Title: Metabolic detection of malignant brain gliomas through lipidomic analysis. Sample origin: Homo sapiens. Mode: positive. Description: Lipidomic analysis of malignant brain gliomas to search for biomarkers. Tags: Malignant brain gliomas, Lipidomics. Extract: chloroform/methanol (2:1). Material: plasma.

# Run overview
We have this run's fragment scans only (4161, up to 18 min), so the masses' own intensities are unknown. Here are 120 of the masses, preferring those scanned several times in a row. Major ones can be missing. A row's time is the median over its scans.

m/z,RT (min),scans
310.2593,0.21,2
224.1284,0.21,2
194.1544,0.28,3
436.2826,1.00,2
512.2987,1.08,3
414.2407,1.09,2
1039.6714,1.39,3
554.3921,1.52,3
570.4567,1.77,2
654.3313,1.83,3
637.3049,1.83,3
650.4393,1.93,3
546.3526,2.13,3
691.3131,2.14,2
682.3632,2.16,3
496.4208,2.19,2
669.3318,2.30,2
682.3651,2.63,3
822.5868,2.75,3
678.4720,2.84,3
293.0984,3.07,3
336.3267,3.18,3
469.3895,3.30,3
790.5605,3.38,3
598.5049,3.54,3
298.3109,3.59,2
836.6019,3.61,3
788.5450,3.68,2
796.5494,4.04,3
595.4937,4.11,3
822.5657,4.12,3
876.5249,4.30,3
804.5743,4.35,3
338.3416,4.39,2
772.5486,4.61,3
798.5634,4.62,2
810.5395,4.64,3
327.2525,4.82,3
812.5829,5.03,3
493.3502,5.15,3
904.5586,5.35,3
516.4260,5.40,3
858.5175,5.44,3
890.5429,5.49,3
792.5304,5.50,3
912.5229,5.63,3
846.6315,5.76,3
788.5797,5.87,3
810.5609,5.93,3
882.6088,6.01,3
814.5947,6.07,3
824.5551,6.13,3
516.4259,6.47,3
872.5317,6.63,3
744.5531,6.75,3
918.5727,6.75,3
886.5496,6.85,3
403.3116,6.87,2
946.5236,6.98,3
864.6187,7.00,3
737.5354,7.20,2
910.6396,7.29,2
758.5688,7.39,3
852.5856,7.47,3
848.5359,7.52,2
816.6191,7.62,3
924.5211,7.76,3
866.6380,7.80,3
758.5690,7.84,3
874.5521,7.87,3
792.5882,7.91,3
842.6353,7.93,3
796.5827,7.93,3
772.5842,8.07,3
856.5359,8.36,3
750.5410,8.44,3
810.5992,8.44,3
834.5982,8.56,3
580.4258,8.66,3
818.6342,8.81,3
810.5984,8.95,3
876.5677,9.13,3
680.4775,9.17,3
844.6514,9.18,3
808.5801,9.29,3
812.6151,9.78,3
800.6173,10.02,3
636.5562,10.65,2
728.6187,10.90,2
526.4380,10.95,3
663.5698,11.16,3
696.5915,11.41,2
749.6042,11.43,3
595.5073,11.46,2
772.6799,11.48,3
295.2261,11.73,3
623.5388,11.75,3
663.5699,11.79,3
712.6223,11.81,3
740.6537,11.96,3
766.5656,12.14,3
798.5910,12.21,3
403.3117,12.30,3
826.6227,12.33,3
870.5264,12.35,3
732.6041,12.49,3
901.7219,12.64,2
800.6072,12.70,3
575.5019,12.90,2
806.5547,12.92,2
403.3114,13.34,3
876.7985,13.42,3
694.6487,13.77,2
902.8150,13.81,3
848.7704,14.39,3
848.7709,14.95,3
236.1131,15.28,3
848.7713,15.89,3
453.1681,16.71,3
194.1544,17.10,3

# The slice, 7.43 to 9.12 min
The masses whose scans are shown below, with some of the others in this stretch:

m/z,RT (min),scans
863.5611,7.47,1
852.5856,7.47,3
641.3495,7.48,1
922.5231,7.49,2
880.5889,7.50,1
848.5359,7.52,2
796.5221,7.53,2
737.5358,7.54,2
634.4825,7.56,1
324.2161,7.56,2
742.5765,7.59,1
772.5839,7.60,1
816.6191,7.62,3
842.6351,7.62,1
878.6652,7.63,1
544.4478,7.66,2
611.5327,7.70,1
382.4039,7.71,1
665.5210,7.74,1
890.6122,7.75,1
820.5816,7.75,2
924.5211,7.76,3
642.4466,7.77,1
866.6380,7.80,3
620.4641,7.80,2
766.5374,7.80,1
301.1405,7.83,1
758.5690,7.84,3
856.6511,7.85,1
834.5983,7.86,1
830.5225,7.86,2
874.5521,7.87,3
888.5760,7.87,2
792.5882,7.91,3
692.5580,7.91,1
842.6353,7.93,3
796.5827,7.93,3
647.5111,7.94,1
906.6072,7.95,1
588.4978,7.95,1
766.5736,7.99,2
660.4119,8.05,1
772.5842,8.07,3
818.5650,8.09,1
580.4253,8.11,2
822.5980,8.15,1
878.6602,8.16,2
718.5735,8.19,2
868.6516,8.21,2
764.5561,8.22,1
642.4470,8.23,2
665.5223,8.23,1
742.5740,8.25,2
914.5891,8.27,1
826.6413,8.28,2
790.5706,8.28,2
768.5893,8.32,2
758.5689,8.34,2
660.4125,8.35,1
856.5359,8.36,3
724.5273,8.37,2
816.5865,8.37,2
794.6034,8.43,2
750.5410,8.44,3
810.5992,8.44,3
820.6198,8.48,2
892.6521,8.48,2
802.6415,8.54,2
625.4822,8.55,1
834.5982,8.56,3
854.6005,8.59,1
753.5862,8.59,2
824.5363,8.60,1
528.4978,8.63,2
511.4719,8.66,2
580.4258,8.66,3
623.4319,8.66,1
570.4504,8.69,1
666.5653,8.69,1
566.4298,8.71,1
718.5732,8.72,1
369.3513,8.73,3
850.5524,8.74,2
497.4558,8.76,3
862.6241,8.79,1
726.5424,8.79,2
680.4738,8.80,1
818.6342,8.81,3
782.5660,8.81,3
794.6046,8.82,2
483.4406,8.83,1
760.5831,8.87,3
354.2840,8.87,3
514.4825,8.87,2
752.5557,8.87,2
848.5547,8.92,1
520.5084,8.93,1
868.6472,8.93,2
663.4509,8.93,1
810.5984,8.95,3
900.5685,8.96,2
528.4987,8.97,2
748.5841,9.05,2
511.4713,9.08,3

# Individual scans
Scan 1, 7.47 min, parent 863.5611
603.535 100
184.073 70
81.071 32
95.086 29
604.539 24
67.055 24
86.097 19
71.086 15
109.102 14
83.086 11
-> Fragments with one fitting formula: 109.102 C8H13+, 95.086 C7H11+, 86.097 C5H12N+, 83.086 C6H11+, 81.071 C6H9+, 71.086 C5H11+, 67.055 C5H7+.

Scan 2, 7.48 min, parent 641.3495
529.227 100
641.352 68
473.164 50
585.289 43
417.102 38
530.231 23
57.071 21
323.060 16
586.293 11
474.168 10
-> Losses from the precursor: C4H8 to 585.289. Fragments with one fitting formula: 57.071 C4H9+.

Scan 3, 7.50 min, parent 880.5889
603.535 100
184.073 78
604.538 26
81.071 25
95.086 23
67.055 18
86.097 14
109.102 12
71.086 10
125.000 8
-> The ion is C45H87NO13P+. A better scan would help confirm this. Estimated probability 0.96.
Annotated peaks:
67.055 C5H7+
71.086 C5H11+
81.071 C6H9+
95.086 C7H11+
109.102 C8H13+
125.000 C2H6O4P+
603.535 C39H71O4+

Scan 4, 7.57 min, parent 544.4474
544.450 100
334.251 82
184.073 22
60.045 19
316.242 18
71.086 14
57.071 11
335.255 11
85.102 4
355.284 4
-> Candidate ion formulas, none certain: C31H63NO4P+, score 0.71; C33H58N3O3+, score 0.17. If right, neutral C31H62NO4P, [M+H]+. Under C31H63NO4P+: assigned product ions: 334.251 C17H37NO3P+, 85.102 C6H13+, 71.086 C5H11+, 60.045 C2H6NO+, 57.071 C4H9+.

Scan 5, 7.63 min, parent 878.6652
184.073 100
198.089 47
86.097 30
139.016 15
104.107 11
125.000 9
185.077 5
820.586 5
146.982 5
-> Likely formula C51H92NO8P ([M+H]+, ion C51H93NO8P+). Estimated probability 0.84.
Annotated peaks:
86.097 C5H12N+
104.107 C5H14NO+
125.000 C2H6O4P+
139.016 C3H8O4P+
198.089 C6H17NO4P+
820.586 C47H83NO8P+

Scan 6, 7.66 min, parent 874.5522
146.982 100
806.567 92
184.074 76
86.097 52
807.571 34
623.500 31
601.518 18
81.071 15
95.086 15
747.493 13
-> Fragments with one fitting formula: 95.086 C7H11+, 86.097 C5H12N+, 81.071 C6H9+.

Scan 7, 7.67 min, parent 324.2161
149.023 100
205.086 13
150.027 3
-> [M+NH4]+ of C18H26O4; a weak lead is 2-O-(3-methylbutyl) 1-O-pentyl benzene-1,2-dicarboxylate, CCCCCOC(=O)c1ccccc1C(=O)OCCC(C)C or something close to it. Estimated probability 0.51.
Annotated peaks:
149.023 C8H5O3+

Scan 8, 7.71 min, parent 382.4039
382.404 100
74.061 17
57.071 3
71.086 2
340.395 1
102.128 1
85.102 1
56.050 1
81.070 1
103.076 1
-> [M+H]+ of C25H51NO; a weak lead is N-docosyl-N-methylacetamide, CCCCCCCCCCCCCCCCCCCCCCN(C)C(C)=O or something close to it. Estimated probability 0.69.
Annotated peaks:
56.050 C3H6N+
57.071 C4H9+
71.086 C5H11+
74.061 C3H8NO+
81.070 C6H9+
85.102 C6H13+
102.128 C6H16N+
340.395 C23H50N+
382.404 C25H52NO+ precursor

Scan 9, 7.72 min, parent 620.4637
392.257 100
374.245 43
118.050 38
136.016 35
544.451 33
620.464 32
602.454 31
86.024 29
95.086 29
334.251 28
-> Losses from the precursor: H2O to 602.454. Candidate ion formulas, none certain: C33H67NO7P+, score 0.82; C35H62N3O6+, score 0.15. If right, neutral C33H66NO7P, [M+H]+. Under C33H67NO7P+: assigned product ions: 602.454 C33H65NO6P+, 544.451 C31H63NO4P+, 392.257 C19H39NO5P+, 374.245 C19H37NO4P+, 334.251 C17H37NO3P+, 136.016 C3H7NO3P+, 118.050 C4H8NO3+, 95.086 C7H11+, 86.024 C3H4NO2+.

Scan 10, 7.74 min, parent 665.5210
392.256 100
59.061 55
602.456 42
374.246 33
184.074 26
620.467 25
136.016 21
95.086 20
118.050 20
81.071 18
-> Losses from the precursor: C2H7N to 620.467. Fragments with one fitting formula: 118.050 C4H8NO3+, 95.086 C7H11+, 81.071 C6H9+, 59.061 C2H7N2+. Candidate ion formulas, none certain: C35H74N2O7P+, score 0.17.

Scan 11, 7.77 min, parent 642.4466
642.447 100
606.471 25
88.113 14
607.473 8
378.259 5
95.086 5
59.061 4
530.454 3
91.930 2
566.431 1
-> Losses from the precursor: HCl to 606.471. Fragments with one fitting formula: 95.086 C7H11+, 88.113 C5H14N+, 59.061 C2H7N2+.

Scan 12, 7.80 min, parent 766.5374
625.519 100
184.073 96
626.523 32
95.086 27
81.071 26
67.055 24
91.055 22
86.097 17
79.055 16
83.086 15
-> The ion is C43H77NO8P+. Estimated probability 0.98.
Annotated peaks:
67.055 C5H7+
79.055 C6H7+
81.071 C6H9+
83.086 C6H11+
86.097 C5H12N+
91.055 C7H7+
95.086 C7H11+

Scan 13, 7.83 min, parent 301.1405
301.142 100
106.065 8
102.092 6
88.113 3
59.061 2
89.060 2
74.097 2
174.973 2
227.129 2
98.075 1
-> Fragments with one fitting formula: 106.065 C7H8N+, 89.060 C4H9O2+, 88.113 C5H14N+, 74.097 C4H12N+, 59.061 C2H7N2+. Commonly read as 89.060 (polyethylene glycol unit), though other structures fit. Candidate ion formulas, none certain: C14H17N6O2+, score 0.16; C13H21N2O6+, score 0.09.

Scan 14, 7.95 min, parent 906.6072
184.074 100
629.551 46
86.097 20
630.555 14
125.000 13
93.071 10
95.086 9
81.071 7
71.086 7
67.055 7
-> Tentative composition C47H89NO13P+. Estimated probability 0.58.
Annotated peaks:
67.055 C5H7+
71.086 C5H11+
81.071 C6H9+
93.071 C7H9+
95.086 C7H11+
125.000 C2H6O4P+
629.551 C41H73O4+

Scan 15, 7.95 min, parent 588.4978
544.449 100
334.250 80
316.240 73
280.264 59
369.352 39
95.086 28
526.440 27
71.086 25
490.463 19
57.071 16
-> Tentative composition C37H66NO4+. Estimated probability 0.77.
Annotated peaks:
57.071 C4H9+
71.086 C5H11+
95.086 C7H11+
280.264 C18H34NO+
316.240 C21H32O2+•
334.250 C21H34O3+•
369.352 C27H45+
490.463 C32H60NO2+
526.440 C35H58O3+•
544.449 C35H60O4+•

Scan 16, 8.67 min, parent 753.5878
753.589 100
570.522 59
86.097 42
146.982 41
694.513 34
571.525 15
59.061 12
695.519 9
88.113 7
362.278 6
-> Lipid SM 36:1;O2 (C41H83N2O6P, [M+Na]+); chains and positions are not fixed. Estimated probability 0.93.
Annotated peaks:
59.061 C2H7N2+
86.097 C5H12N+
88.113 C5H14N+
694.513 C38H74NNaO6P+
753.589 C41H83N2NaO6P+ precursor

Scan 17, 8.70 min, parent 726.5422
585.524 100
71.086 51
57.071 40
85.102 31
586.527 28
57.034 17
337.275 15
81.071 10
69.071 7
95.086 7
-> The ion is C41H77NO7P+. Estimated probability 0.96.
Annotated peaks:
57.034 C3H5O+
57.071 C4H9+
69.071 C5H9+
71.086 C5H11+
81.071 C6H9+
85.102 C6H13+
95.086 C7H11+
337.275 C21H37O3+
585.524 C39H69O3+

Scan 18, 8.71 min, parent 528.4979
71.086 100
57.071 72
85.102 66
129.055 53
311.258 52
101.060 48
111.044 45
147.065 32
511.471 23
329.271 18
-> Likely formula C32H62O4 ([M+NH4]+, ion C32H66NO4+). Estimated probability 0.99.
Annotated peaks:
57.071 C4H9+
71.086 C5H11+
85.102 C6H13+
101.060 C5H9O2+
111.044 C6H7O2+
129.055 C6H9O3+
147.065 C6H11O4+
329.271 C19H37O4+
511.471 C32H63O4+
Ranked candidates for C32H62O4 [M+NH4]+:
0.23 bis(11-methyldodecyl) hexanedioate, CC(C)CCCCCCCCCCOC(=O)CCCCC(=O)OCCCCCCCCCCC(C)C
0.06 ditridecyl hexanedioate, CCCCCCCCCCCCCOC(=O)CCCCC(=O)OCCCCCCCCCCCCC
0.05 bis(3-butylnonyl) hexanedioate, CCCCCCC(CCCC)CCOC(=O)CCCCC(=O)OCCC(CCCC)CCCCCC
0.66 not listed

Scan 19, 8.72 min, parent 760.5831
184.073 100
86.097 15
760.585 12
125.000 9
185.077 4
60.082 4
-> PC 34:1, C42H82NO8P, [M+H]+; phosphatidylcholine by its class-specific fragments.
Annotated peaks:
86.097 C5H12N+
125.000 C2H6O4P+
760.585 C42H83NO8P+ precursor

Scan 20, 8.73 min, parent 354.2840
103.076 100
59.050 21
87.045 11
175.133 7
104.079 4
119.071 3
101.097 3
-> Likely formula C17H36O6 ([M+NH4]+, ion C17H40NO6+). Estimated probability 0.95.
Annotated peaks:
59.050 C3H7O+
87.045 C4H7O2+
103.076 C5H11O2+
175.133 C9H19O3+
Ranked candidates for C17H36O6 [M+NH4]+:
0.42 CCCCOCCOCCOCOCCOCCOCCCC
0.58 not listed

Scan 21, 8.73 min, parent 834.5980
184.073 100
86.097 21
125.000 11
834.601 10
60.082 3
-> [M+H]+ of PC 40:6, C48H84NO8P (rule-based lipid annotation). Only the total of carbons and double bonds is known.
Annotated peaks:
86.097 C5H12N+
125.000 C2H6O4P+
834.601 C48H85NO8P+ precursor

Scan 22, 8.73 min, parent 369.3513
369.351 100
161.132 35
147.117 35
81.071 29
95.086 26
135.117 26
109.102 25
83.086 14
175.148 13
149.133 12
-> The ion is C27H45+. Estimated probability 1.00.
Annotated peaks:
81.071 C6H9+
83.086 C6H11+
95.086 C7H11+
109.102 C8H13+
135.117 C10H15+
147.117 C11H15+
149.133 C11H17+
161.132 C12H17+
175.148 C13H19+
369.351 C27H45+ precursor

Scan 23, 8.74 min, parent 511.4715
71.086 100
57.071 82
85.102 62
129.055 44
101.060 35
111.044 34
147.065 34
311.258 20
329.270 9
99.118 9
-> The ion is C32H63O4+. Estimated probability 0.99. Class: Fatty Acyls.
Annotated peaks:
57.071 C4H9+
71.086 C5H11+
85.102 C6H13+
99.118 C7H15+
101.060 C5H9O2+
111.044 C6H7O2+
129.055 C6H9O3+
147.065 C6H11O4+
311.258 C19H35O3+
329.270 C19H37O4+

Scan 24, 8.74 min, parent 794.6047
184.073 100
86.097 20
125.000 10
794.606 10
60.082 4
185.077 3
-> [M+H]+ of PC O-38:5, C46H84NO7P (rule-based lipid annotation).
Annotated peaks:
60.082 C3H10N+
86.097 C5H12N+
125.000 C2H6O4P+
794.606 C46H85NO7P+ precursor

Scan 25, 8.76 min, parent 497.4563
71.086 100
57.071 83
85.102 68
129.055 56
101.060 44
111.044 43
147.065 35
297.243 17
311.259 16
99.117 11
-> The ion is C31H61O4+. Estimated probability 0.99. Class: Fatty Acyls.
Annotated peaks:
57.071 C4H9+
71.086 C5H11+
85.102 C6H13+
99.117 C7H15+
101.060 C5H9O2+
111.044 C6H7O2+
129.055 C6H9O3+
147.065 C6H11O4+
297.243 C18H33O3+
311.259 C19H35O3+

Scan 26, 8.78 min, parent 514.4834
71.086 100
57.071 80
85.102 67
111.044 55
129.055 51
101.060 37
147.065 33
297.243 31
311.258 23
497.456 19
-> Likely formula C31H60O4 ([M+NH4]+, ion C31H64NO4+). Estimated probability 0.99. Class: Fatty Acyls.
Annotated peaks:
57.071 C4H9+
71.086 C5H11+
85.102 C6H13+
101.060 C5H9O2+
111.044 C6H7O2+
129.055 C6H9O3+
147.065 C6H11O4+
497.456 C31H61O4+
Ranked candidates for C31H60O4 [M+NH4]+:
0.11 1-O-dodecyl 6-O-tridecyl hexanedioate, CCCCCCCCCCCCCOC(=O)CCCCC(=O)OCCCCCCCCCCCC
0.04 CC(C)CCCCCCCCCCOC(=O)CCCCC(=O)OCCCCCCCCCC(C)C (in silico)
0.85 not listed

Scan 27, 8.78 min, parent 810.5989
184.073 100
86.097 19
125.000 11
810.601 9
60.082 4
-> Fragments are those of a phosphatidylcholine. Mass fits PC 38:4, C46H84NO8P, as [M+H]+. Only the total of carbons and double bonds is known.
Annotated peaks:
86.097 C5H12N+
125.000 C2H6O4P+
810.601 C46H85NO8P+ precursor

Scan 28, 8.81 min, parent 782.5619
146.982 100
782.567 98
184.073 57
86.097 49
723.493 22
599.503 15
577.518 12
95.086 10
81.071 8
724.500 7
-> Tentative composition C42H82NNaO8P+. Estimated probability 0.64. Class: Glycerophospholipids.
Annotated peaks:
81.071 C6H9+
86.097 C5H12N+
95.086 C7H11+
146.982 C2H5NaO4P+
723.493 C39H73NaO8P+
782.567 C42H82NNaO8P+ precursor

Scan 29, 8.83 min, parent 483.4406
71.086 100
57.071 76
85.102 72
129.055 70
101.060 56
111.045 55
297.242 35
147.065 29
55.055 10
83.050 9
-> Likely formula C30H58O4 ([M+H]+, ion C30H59O4+). Estimated probability 0.98. Class: Fatty Acyls.
Annotated peaks:
55.055 C4H7+
57.071 C4H9+
71.086 C5H11+
83.050 C5H7O+
85.102 C6H13+
101.060 C5H9O2+
111.045 C6H7O2+
129.055 C6H9O3+
147.065 C6H11O4+
297.242 C18H33O3+
Ranked candidates for C30H58O4 [M+H]+:
0.24 bis(10-methylundecyl) hexanedioate, CC(C)CCCCCCCCCOC(=O)CCCCC(=O)OCCCCCCCCCC(C)C
0.09 didodecyl hexanedioate, CCCCCCCCCCCCOC(=O)CCCCC(=O)OCCCCCCCCCCCC
0.05 bis(2-ethyldecyl) hexanedioate, CCCCCCCCC(CC)COC(=O)CCCCC(=O)OCC(CC)CCCCCCCC
0.04 bis(2-butyloctyl) hexanedioate, CCCCCCC(CCCC)COC(=O)CCCCC(=O)OCC(CCCC)CCCCCC
0.58 not listed

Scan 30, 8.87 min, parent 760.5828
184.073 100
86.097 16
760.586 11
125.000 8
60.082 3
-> [M+H]+ of PC 34:1, C42H82NO8P (rule-based lipid annotation).
Annotated peaks:
86.097 C5H12N+
125.000 C2H6O4P+
760.586 C42H83NO8P+ precursor

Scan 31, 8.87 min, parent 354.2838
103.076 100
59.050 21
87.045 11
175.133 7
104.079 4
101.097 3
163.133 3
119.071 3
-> Likely formula C17H36O6 ([M+NH4]+, ion C17H40NO6+). Estimated probability 0.95. Class: Organooxygen compounds.
Annotated peaks:
59.050 C3H7O+
87.045 C4H7O2+
103.076 C5H11O2+
175.133 C9H19O3+
Ranked candidates for C17H36O6 [M+NH4]+:
0.42 CCCCOCCOCCOCOCCOCCOCCCC
0.58 not listed

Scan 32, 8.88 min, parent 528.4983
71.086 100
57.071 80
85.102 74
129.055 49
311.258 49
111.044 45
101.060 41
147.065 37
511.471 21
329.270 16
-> Likely formula C32H62O4 ([M+NH4]+, ion C32H66NO4+). Estimated probability 0.99. Class: Fatty Acyls.
Annotated peaks:
57.071 C4H9+
71.086 C5H11+
85.102 C6H13+
101.060 C5H9O2+
111.044 C6H7O2+
129.055 C6H9O3+
147.065 C6H11O4+
329.270 C19H37O4+
511.471 C32H63O4+
Ranked candidates for C32H62O4 [M+NH4]+:
0.23 bis(11-methyldodecyl) hexanedioate, CC(C)CCCCCCCCCCOC(=O)CCCCC(=O)OCCCCCCCCCCC(C)C
0.06 ditridecyl hexanedioate, CCCCCCCCCCCCCOC(=O)CCCCC(=O)OCCCCCCCCCCCCC
0.05 bis(3-butylnonyl) hexanedioate, CCCCCCC(CCCC)CCOC(=O)CCCCC(=O)OCCC(CCCC)CCCCCC
0.66 not listed

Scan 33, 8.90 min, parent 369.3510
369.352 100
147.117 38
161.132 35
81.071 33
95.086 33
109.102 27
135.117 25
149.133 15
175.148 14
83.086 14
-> The ion is C27H45+. Estimated probability 1.00.
Annotated peaks:
81.071 C6H9+
83.086 C6H11+
95.086 C7H11+
109.102 C8H13+
135.117 C10H15+
147.117 C11H15+
149.133 C11H17+
161.132 C12H17+
175.148 C13H19+
369.352 C27H45+ precursor

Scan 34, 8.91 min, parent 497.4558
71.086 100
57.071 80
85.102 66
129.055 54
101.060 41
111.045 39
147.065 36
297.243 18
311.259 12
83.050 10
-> The ion is C31H61O4+. Estimated probability 0.99.
Annotated peaks:
57.071 C4H9+
71.086 C5H11+
83.050 C5H7O+
85.102 C6H13+
101.060 C5H9O2+
111.045 C6H7O2+
129.055 C6H9O3+
147.065 C6H11O4+
297.243 C18H33O3+
311.259 C19H35O3+

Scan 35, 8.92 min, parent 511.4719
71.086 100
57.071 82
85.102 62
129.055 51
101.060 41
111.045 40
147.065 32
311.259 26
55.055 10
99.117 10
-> The ion is C32H63O4+. Estimated probability 0.99. Class: Fatty Acyls.
Annotated peaks:
55.055 C4H7+
57.071 C4H9+
71.086 C5H11+
85.102 C6H13+
99.117 C7H15+
101.060 C5H9O2+
111.045 C6H7O2+
129.055 C6H9O3+
147.065 C6H11O4+
311.259 C19H35O3+

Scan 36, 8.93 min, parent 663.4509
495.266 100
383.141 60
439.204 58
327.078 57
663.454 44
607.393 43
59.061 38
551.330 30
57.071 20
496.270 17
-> [M+H]+ of C42H63O4P. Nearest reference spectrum Tris(2,4-di-tert-butylphenyl)phosphate, CC(C)(C)c1ccc(OP(=O)(Oc2ccc(C(C)(C)C)cc2C(C)(C)C)Oc2ccc(C(C)(C)C)cc2C(C)(C)C)c(C(C)(C)C)c1; the fit is partial, so an isomer is as likely.
Annotated peaks:
327.078 C18H16O4P+
383.141 C22H24O4P+
439.204 C26H32O4P+
495.266 C30H40O4P+
551.330 C34H48O4P+
607.393 C38H56O4P+
663.454 C42H64O4P+ precursor

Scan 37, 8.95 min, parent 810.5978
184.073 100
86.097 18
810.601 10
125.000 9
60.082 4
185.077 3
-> [M+H]+ of PC 38:4, C46H84NO8P (rule-based lipid annotation).
Annotated peaks:
86.097 C5H12N+
125.000 C2H6O4P+
810.601 C46H85NO8P+ precursor

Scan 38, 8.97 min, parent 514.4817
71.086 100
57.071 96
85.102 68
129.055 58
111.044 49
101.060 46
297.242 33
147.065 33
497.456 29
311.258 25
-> Likely formula C31H60O4 ([M+NH4]+, ion C31H64NO4+). Estimated probability 0.99.
Annotated peaks:
57.071 C4H9+
71.086 C5H11+
85.102 C6H13+
101.060 C5H9O2+
111.044 C6H7O2+
129.055 C6H9O3+
147.065 C6H11O4+
497.456 C31H61O4+
Ranked candidates for C31H60O4 [M+NH4]+:
0.11 1-O-dodecyl 6-O-tridecyl hexanedioate, CCCCCCCCCCCCCOC(=O)CCCCC(=O)OCCCCCCCCCCCC
0.04 CC(C)CCCCCCCCCCOC(=O)CCCCC(=O)OCCCCCCCCCC(C)C (in silico)
0.85 not listed

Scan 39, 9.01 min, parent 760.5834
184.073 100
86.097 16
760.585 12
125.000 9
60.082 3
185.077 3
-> Lipid: PC 34:1 (C42H82NO8P, [M+H]+). Sum composition; the individual chains are not resolved.
Annotated peaks:
86.097 C5H12N+
125.000 C2H6O4P+
760.585 C42H83NO8P+ precursor

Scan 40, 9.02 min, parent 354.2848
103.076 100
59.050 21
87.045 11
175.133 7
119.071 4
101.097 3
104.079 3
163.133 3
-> Likely formula C17H36O6 ([M+NH4]+, ion C17H40NO6+). Estimated probability 0.95.
Annotated peaks:
59.050 C3H7O+
87.045 C4H7O2+
103.076 C5H11O2+
175.133 C9H19O3+
Ranked candidates for C17H36O6 [M+NH4]+:
0.42 CCCCOCCOCCOCOCCOCCOCCCC
0.58 not listed

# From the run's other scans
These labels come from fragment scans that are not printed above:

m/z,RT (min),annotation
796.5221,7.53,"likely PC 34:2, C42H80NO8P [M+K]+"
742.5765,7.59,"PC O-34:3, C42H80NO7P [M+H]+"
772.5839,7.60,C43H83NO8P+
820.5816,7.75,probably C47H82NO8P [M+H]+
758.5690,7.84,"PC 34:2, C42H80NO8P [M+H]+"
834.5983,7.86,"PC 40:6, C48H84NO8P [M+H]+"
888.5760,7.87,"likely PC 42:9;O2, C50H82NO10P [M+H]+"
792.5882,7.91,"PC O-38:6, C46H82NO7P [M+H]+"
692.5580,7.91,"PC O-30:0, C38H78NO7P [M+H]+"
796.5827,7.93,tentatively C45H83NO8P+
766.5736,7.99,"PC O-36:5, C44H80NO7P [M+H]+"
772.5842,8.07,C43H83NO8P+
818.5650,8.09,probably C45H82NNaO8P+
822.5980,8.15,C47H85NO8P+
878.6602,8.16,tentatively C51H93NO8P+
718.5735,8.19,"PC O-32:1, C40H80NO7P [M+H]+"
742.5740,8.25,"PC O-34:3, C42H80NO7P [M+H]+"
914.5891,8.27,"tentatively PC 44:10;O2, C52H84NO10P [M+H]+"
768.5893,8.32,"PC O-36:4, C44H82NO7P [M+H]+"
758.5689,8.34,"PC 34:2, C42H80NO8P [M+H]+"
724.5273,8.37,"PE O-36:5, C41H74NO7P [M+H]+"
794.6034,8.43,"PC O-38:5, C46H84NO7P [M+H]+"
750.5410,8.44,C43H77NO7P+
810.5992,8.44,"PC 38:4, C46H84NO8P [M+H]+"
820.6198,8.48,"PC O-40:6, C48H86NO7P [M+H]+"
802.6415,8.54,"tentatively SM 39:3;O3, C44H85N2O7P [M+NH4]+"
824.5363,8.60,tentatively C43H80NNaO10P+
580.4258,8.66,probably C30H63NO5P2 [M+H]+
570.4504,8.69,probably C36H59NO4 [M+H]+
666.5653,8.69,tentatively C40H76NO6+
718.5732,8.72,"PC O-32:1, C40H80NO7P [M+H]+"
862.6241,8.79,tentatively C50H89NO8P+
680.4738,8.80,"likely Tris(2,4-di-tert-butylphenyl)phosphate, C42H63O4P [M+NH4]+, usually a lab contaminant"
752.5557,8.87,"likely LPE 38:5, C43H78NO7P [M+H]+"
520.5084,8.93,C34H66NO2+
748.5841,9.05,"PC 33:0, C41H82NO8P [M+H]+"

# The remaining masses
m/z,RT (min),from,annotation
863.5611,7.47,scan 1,unlabelled
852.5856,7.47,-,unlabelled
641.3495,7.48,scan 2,unlabelled
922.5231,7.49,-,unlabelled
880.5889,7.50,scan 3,probably C45H87NO13P+
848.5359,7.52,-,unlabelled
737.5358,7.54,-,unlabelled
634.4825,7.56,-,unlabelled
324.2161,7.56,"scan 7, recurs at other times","tentatively 2-O-(3-methylbutyl) 1-O-pentyl benzene-1,2-dicarboxylate or an isomer, C18H26O4 [M+NH4]+, usually a lab contaminant (perhaps background, or a peak's tail)"
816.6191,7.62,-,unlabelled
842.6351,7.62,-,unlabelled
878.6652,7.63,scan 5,probably C51H92NO8P [M+H]+
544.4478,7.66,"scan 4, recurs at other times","unlabelled (perhaps background, or a peak's tail)"
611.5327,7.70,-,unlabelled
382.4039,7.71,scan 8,"tentatively N-docosyl-N-methylacetamide or an isomer, C25H51NO [M+H]+"
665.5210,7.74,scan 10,unlabelled
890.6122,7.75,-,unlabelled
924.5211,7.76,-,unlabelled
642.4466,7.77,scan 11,unlabelled
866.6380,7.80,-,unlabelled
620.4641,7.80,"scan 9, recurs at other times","unlabelled (perhaps background, or a peak's tail)"
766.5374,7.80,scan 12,C43H77NO8P+
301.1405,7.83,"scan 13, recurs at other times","unlabelled (perhaps background, or a peak's tail)"
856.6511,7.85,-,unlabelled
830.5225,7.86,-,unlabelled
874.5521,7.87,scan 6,unlabelled
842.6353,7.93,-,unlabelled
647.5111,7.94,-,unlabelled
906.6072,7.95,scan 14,tentatively C47H89NO13P+
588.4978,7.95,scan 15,tentatively C37H66NO4+
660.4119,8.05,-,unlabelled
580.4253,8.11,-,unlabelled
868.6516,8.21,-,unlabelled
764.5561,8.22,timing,probably [M+Na]+ of the molecule that gives 742.5740 (PC O-34:3)
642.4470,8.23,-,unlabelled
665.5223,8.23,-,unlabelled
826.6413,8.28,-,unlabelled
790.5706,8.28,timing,probably [M+Na]+ of the molecule that gives 768.5893 (PC O-36:4)
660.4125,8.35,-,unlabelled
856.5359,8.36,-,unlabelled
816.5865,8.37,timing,probably [M+Na]+ of the molecule that gives 794.6034 (PC O-38:5)
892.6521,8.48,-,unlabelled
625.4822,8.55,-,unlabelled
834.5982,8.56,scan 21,"PC 40:6, C48H84NO8P [M+H]+"
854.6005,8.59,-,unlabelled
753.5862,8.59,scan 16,"SM 36:1;O2, C41H83N2O6P [M+Na]+"
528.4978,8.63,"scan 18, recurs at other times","probably C32H62O4 [M+NH4]+ (perhaps background, or a peak's tail)"
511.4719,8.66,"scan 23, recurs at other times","C32H63O4+ (perhaps background, or a peak's tail)"
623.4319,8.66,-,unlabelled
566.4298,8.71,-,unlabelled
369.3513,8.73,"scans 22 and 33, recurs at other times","C27H45+ (perhaps background, or a peak's tail)"
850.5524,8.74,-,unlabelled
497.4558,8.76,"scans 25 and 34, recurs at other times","C31H61O4+ (perhaps background, or a peak's tail)"
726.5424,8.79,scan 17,C41H77NO7P+
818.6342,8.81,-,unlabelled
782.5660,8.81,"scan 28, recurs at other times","tentatively C42H82NNaO8P+ (perhaps background, or a peak's tail)"
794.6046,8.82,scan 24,"PC O-38:5, C46H84NO7P [M+H]+"
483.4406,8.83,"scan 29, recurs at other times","probably C30H58O4 [M+H]+ (perhaps background, or a peak's tail)"
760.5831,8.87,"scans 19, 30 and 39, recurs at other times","PC 34:1, C42H82NO8P [M+H]+ (perhaps background, or a peak's tail)"
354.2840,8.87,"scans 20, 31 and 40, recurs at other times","probably C17H36O6 [M+NH4]+ (perhaps background, or a peak's tail)"
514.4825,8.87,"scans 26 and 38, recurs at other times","probably C31H60O4 [M+NH4]+ (perhaps background, or a peak's tail)"
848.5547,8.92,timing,probably [M+K]+ of the molecule that gives 810.5984 (PC 38:4)
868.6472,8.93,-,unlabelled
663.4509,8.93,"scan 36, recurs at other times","tentatively Tris(2,4-di-tert-butylphenyl)phosphate or an isomer, C42H63O4P [M+H]+, usually a lab contaminant (perhaps background, or a peak's tail)"
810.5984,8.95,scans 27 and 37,"PC 38:4, C46H84NO8P [M+H]+"
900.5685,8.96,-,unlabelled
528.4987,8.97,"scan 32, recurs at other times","probably C32H62O4 [M+NH4]+ (perhaps background, or a peak's tail)"
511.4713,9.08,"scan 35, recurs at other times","C32H63O4+ (perhaps background, or a peak's tail)"

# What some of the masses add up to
- At 8.25 min, 2 masses probably come from one molecule, PC O-34:3 (C42H80NO7P): 742.5740 [M+H]+ and 764.5561 [M+Na]+.
- At 8.32 min, 2 masses probably come from one molecule, PC O-36:4 (C44H82NO7P): 768.5893 [M+H]+ and 790.5706 [M+Na]+.
- At 8.43 min, 2 masses probably come from one molecule, PC O-38:5 (C46H84NO7P): 794.6034 [M+H]+ and 816.5865 [M+Na]+.
- At 8.95 min, 2 masses probably come from one molecule, PC 38:4 (C46H84NO8P): 810.5984 [M+H]+ and 848.5547 [M+K]+.